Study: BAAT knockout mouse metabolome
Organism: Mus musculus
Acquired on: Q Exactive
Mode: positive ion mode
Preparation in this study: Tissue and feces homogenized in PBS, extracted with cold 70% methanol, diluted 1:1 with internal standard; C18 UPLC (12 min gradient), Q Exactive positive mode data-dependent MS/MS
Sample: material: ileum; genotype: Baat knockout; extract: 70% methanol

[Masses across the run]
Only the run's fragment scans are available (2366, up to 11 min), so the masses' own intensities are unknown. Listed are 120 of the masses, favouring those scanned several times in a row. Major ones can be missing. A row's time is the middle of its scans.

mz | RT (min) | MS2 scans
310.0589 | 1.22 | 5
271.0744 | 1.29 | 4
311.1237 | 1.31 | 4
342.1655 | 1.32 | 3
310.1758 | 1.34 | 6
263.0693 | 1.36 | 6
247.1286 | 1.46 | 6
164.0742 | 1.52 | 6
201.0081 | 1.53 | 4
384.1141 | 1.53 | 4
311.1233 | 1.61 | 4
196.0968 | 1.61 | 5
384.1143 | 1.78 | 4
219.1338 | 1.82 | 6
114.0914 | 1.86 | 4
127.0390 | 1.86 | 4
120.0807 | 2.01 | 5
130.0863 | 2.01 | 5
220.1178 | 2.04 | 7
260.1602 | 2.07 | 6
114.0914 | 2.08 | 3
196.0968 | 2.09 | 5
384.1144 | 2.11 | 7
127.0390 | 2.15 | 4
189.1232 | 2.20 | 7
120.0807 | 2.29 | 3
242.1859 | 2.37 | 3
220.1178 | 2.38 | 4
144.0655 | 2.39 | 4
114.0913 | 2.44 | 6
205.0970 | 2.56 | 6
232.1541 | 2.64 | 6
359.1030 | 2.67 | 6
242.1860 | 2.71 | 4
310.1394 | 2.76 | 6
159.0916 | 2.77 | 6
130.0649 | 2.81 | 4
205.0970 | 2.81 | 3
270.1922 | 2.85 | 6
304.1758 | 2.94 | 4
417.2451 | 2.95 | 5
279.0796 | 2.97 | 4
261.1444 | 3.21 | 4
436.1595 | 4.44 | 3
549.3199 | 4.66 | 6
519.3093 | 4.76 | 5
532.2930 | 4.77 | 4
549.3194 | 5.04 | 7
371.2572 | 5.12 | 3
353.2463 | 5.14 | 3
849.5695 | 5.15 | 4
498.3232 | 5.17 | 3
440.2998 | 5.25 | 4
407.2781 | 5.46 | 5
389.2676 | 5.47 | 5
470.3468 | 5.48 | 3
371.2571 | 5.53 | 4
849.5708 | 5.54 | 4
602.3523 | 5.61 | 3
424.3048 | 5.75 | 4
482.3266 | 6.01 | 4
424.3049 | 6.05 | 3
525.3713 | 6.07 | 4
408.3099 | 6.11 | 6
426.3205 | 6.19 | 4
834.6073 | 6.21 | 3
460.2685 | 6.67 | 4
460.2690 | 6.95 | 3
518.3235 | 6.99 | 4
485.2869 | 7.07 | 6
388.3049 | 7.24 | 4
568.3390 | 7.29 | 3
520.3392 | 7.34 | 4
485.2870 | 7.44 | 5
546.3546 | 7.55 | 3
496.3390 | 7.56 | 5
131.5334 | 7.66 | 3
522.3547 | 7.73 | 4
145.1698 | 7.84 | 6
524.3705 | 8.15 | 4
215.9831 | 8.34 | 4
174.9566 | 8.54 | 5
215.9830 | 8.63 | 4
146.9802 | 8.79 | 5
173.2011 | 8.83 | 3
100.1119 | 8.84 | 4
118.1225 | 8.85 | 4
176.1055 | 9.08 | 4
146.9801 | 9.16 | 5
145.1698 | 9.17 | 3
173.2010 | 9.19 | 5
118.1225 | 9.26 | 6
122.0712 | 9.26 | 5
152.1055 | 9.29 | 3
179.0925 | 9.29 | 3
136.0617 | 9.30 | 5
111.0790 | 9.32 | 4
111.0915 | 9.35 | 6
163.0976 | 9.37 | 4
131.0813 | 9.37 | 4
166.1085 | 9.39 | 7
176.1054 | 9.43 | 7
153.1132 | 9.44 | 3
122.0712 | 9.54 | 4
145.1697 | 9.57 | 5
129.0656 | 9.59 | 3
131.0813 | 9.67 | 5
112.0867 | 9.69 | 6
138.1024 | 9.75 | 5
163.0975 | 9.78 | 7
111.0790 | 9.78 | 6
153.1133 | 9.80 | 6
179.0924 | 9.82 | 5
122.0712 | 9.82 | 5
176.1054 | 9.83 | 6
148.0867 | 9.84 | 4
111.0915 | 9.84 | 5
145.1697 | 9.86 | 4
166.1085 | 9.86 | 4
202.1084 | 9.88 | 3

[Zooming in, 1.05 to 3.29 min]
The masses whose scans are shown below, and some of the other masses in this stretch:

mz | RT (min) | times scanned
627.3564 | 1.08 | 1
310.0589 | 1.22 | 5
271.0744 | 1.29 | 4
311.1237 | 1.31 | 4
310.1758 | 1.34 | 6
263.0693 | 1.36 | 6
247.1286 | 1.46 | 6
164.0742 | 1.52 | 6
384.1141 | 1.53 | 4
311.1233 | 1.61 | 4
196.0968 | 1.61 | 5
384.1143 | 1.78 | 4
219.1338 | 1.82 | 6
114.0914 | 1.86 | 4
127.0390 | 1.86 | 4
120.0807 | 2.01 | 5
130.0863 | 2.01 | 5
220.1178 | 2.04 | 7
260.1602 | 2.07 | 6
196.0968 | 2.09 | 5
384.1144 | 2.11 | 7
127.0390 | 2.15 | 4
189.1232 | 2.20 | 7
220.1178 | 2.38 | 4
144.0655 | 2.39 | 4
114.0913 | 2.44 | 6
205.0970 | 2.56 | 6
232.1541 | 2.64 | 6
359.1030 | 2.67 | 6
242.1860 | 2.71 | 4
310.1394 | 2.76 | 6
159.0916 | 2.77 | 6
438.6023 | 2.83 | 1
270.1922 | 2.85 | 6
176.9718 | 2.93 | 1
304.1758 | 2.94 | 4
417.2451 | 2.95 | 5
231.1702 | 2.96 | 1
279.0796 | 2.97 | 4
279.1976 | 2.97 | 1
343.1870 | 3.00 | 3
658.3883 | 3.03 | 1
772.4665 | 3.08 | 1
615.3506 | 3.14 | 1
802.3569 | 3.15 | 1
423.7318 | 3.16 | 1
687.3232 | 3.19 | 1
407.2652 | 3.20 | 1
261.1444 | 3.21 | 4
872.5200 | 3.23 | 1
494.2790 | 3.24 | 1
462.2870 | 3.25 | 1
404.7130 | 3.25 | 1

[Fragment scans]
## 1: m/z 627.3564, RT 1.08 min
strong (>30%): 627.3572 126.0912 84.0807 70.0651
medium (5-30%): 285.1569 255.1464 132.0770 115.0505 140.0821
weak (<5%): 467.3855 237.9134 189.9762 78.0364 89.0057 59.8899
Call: Fragments with one fitting formula: 126.0912 C7H12NO+, 115.0505 C4H7N2O2+, 84.0807 C5H10N+, 70.0651 C4H8N+. Commonly read as 84.0807 (lysine or pipecolate immonium), 70.0651 (proline immonium), though other structures fit. No formula scored well. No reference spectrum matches.

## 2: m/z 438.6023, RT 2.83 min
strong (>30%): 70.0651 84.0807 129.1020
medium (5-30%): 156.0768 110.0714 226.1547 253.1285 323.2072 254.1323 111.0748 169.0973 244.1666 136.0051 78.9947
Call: Fragments with one fitting formula: 156.0768 C6H10N3O2+, 129.1020 C6H13N2O+, 110.0714 C5H8N3+, 84.0807 C5H10N+, 70.0651 C4H8N+. Commonly read as 84.0807 (lysine or pipecolate immonium), 70.0651 (proline immonium), though other structures fit. No formula scored well. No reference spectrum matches.

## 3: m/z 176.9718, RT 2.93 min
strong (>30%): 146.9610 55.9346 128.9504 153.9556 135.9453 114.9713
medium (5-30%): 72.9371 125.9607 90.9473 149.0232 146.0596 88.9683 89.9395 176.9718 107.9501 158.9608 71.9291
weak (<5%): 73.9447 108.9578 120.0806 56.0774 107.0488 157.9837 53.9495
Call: Likely inorganic or metal-containing ion.

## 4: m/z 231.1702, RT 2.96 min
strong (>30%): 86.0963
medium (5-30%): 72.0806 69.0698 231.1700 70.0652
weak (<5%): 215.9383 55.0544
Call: Tentatively H-Ile-Val-OH, CCC(C)C(N)C(=O)NC(C(=O)O)C(C)C or a related isomer (C11H22N2O3, [M+H]+).

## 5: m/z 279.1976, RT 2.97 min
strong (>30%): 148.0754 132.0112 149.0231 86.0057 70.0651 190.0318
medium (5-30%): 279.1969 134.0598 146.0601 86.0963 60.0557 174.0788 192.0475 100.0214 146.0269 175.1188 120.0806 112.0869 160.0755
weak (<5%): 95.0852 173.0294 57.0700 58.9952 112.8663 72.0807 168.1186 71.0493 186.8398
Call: Fragments with one fitting formula: 70.0651 C4H8N+. Commonly read as 70.0651 (proline immonium), though other structures fit. No formula scored well. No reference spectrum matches.

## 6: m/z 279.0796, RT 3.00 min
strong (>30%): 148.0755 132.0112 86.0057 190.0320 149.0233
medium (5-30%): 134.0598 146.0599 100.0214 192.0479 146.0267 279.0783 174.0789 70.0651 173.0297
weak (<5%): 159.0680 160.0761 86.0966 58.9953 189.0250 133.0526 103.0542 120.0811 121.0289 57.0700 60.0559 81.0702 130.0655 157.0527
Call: [M+H]+ of C13H14N2O3S, probably O=C(O)C1CSC(Cc2c[nH]c3ccc(O)cc23)N1.
Structure candidates for C13H14N2O3S [M+H]+, most likely first:
  O=C(O)C1CSC(Cc2c[nH]c3ccc(O)cc23)N1 71%
  not listed 29%

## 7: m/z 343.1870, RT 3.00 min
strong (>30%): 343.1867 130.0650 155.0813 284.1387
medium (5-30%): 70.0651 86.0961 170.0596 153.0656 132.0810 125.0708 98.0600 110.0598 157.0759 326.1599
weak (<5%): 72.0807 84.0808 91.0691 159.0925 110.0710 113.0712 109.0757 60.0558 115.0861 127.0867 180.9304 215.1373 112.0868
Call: Tentatively NC(N)=NCCCC1NC(=O)C(Cc2c[nH]c3ccccc23)NC1=O or a related isomer (C17H22N6O2, [M+H]+). This scan alone may not settle the call.

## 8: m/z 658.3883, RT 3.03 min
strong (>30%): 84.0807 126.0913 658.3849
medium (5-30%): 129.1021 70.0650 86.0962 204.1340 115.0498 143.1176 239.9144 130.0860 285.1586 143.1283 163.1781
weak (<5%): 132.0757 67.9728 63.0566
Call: Composition C28H52N9O9+; not identified further. Likely class: Polypeptides. This scan alone may not settle the call.

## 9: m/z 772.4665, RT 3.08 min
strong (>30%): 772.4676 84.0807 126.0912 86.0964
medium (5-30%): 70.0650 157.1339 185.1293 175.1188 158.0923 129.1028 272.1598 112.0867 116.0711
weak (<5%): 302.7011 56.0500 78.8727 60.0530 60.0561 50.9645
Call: Tentative composition C33H62N11O10+.

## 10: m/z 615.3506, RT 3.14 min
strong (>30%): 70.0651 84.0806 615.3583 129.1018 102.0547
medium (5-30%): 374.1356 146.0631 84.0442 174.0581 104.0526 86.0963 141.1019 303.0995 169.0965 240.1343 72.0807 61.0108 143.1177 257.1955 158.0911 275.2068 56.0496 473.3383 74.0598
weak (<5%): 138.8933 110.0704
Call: Fragments with one fitting formula: 129.1018 C6H13N2O+, 102.0547 C4H8NO2+, 84.0806 C5H10N+, 84.0442 C4H6NO+, 70.0651 C4H8N+. Commonly read as 84.0806 (lysine or pipecolate immonium), 84.0442 (glutamate or glutamine fragment), 70.0651 (proline immonium), though other structures fit. No formula scored well. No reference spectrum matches.

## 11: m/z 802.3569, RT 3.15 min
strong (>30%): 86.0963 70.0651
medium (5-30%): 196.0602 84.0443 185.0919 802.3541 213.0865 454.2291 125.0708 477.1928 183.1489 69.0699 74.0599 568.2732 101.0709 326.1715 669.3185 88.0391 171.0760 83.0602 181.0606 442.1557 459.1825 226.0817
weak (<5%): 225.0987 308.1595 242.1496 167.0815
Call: Tentative composition C32H52N9O15+. Likely class: Polypeptides.
Structure candidates for C32H51N9O15 [M+H]+, most likely first:
  CCC(C)C(NC(=O)C1CCCN1C(=O)C(N)CC(=O)O)C(=O)NC(CCC(N)=O)C(=O)NC(CC(N)=O)C(=O)NC(C(=O)NC(CC(=O)O)C(=O)O)C(C)O (in silico) 12%
  not listed 88%

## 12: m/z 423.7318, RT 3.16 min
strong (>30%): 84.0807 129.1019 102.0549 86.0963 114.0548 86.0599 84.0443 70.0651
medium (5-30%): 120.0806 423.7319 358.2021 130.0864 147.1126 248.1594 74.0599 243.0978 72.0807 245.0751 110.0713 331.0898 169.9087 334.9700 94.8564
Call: Fragments with one fitting formula: 129.1019 C6H13N2O+, 114.0548 C5H8NO2+, 102.0549 C4H8NO2+, 86.0963 C5H12N+, 84.0807 C5H10N+. Commonly read as 86.0963 (leucine or isoleucine immonium), 84.0807 (lysine or pipecolate immonium), though other structures fit. No formula scored well. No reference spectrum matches.

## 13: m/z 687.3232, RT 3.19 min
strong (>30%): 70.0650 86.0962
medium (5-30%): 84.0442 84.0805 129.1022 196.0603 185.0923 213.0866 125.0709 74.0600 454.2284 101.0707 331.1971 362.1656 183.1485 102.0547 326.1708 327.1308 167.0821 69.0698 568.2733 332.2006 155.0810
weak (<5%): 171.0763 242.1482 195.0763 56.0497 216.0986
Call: Fragments with one fitting formula: 129.1022 C6H13N2O+, 86.0962 C5H12N+, 84.0805 C5H10N+, 84.0442 C4H6NO+, 70.0650 C4H8N+. Commonly read as 86.0962 (leucine or isoleucine immonium), 84.0805 (lysine or pipecolate immonium), 84.0442 (glutamate or glutamine fragment), though other structures fit. Candidate ion formulas, none certain: C34H47N4O11+, score 0.11. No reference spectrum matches.

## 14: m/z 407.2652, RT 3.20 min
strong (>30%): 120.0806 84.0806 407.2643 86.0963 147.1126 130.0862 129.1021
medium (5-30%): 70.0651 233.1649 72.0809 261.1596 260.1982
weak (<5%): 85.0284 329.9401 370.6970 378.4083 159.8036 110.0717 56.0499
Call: Tentatively phenylalanylleucyllysine, CC(C)CC(NC(=O)C(N)Cc1ccccc1)C(=O)NC(CCCCN)C(=O)O or a related isomer (C21H34N4O4, [M+H]+).

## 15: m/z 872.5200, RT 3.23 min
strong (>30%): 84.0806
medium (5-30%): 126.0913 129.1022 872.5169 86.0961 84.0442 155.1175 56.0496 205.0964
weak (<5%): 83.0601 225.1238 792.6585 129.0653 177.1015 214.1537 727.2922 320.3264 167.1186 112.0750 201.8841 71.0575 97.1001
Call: Tentative composition C38H70N11O12+. This ion alone may not settle the call.

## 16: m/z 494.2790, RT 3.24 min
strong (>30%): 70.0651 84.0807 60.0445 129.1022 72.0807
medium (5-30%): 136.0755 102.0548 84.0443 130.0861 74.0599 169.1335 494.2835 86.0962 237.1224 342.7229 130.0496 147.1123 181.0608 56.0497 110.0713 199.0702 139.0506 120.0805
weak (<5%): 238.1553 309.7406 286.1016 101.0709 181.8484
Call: Tentative composition C20H40N5O9+. This ion alone may not settle the call.

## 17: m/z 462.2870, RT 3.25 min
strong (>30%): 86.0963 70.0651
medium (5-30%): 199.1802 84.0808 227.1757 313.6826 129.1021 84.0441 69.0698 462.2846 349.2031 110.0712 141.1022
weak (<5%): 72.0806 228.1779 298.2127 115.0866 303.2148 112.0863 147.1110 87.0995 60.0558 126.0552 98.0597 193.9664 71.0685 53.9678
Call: Fragments with one fitting formula: 129.1021 C6H13N2O+, 86.0963 C5H12N+, 84.0808 C5H10N+, 84.0441 C4H6NO+, 70.0651 C4H8N+. Commonly read as 86.0963 (leucine or isoleucine immonium), 84.0808 (lysine or pipecolate immonium), 70.0651 (proline immonium), though other structures fit. No formula scored well. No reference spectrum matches.

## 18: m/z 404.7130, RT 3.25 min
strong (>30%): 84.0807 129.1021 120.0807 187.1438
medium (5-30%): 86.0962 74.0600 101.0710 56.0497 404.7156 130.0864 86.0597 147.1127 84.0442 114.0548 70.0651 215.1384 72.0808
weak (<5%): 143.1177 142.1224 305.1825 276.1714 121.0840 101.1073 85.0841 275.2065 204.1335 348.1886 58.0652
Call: Fragments with one fitting formula: 129.1021 C6H13N2O+, 120.0807 C8H10N+, 86.0962 C5H12N+, 84.0807 C5H10N+, 74.0600 C3H8NO+. Commonly read as 120.0807 (phenylalanine immonium), 86.0962 (leucine or isoleucine immonium), 84.0807 (lysine or pipecolate immonium), though other structures fit. No formula scored well. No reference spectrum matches.

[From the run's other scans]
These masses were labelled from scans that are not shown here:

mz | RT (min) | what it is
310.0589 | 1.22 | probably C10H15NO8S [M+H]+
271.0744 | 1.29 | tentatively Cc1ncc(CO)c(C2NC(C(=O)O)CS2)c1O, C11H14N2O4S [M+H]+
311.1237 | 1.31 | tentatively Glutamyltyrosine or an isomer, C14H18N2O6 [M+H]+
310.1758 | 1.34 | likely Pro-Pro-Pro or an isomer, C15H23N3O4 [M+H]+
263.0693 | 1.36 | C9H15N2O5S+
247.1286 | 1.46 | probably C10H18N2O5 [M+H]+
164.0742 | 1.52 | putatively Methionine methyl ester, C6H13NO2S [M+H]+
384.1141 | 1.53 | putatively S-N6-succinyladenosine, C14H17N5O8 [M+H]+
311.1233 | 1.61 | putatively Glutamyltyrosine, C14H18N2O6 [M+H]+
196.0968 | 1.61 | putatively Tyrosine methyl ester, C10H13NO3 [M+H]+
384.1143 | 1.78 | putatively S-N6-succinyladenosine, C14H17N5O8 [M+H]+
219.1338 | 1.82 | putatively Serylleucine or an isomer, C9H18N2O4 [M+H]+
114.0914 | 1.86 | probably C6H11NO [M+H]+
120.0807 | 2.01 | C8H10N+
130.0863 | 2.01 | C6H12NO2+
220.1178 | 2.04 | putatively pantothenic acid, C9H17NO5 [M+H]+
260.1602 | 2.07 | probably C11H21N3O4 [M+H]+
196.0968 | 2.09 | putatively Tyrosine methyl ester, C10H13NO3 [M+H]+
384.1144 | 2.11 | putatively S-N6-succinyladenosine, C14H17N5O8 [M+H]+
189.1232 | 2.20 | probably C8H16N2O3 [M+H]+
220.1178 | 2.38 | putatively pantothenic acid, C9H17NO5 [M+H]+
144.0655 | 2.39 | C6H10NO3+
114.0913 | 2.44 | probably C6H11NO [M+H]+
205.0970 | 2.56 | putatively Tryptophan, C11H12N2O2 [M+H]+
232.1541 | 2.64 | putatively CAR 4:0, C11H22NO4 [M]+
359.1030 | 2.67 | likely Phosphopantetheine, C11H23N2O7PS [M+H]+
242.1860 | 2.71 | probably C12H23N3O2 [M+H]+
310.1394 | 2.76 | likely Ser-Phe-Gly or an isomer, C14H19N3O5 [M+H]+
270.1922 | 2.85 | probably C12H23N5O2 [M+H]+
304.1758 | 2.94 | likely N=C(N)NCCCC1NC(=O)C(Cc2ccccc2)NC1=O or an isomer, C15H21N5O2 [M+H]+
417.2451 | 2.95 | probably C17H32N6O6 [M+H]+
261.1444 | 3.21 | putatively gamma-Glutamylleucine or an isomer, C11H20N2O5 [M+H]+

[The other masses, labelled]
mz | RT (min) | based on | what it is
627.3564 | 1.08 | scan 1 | unlabelled
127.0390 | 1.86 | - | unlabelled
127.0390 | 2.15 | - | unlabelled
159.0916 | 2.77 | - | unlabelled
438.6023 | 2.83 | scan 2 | unlabelled
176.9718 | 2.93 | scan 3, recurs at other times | probably an inorganic or metal-containing ion (perhaps background, or a peak's tail)
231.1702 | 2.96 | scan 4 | tentatively H-Ile-Val-OH or an isomer, C11H22N2O3 [M+H]+
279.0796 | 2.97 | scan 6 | likely O=C(O)C1CSC(Cc2c[nH]c3ccc(O)cc23)N1, C13H14N2O3S [M+H]+
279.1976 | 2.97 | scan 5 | unlabelled
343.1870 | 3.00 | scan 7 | tentatively NC(N)=NCCCC1NC(=O)C(Cc2c[nH]c3ccccc23)NC1=O or an isomer, C17H22N6O2 [M+H]+
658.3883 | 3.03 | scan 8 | probably C28H52N9O9+
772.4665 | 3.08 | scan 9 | tentatively C33H62N11O10+
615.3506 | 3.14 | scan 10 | unlabelled
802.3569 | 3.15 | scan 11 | tentatively C32H52N9O15+
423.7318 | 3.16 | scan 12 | unlabelled
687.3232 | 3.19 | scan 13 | unlabelled
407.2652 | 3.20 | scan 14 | tentatively phenylalanylleucyllysine or an isomer, C21H34N4O4 [M+H]+
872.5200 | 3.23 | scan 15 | tentatively C38H70N11O12+
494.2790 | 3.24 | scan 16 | tentatively C20H40N5O9+
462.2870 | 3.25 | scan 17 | unlabelled
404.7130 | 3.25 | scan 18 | unlabelled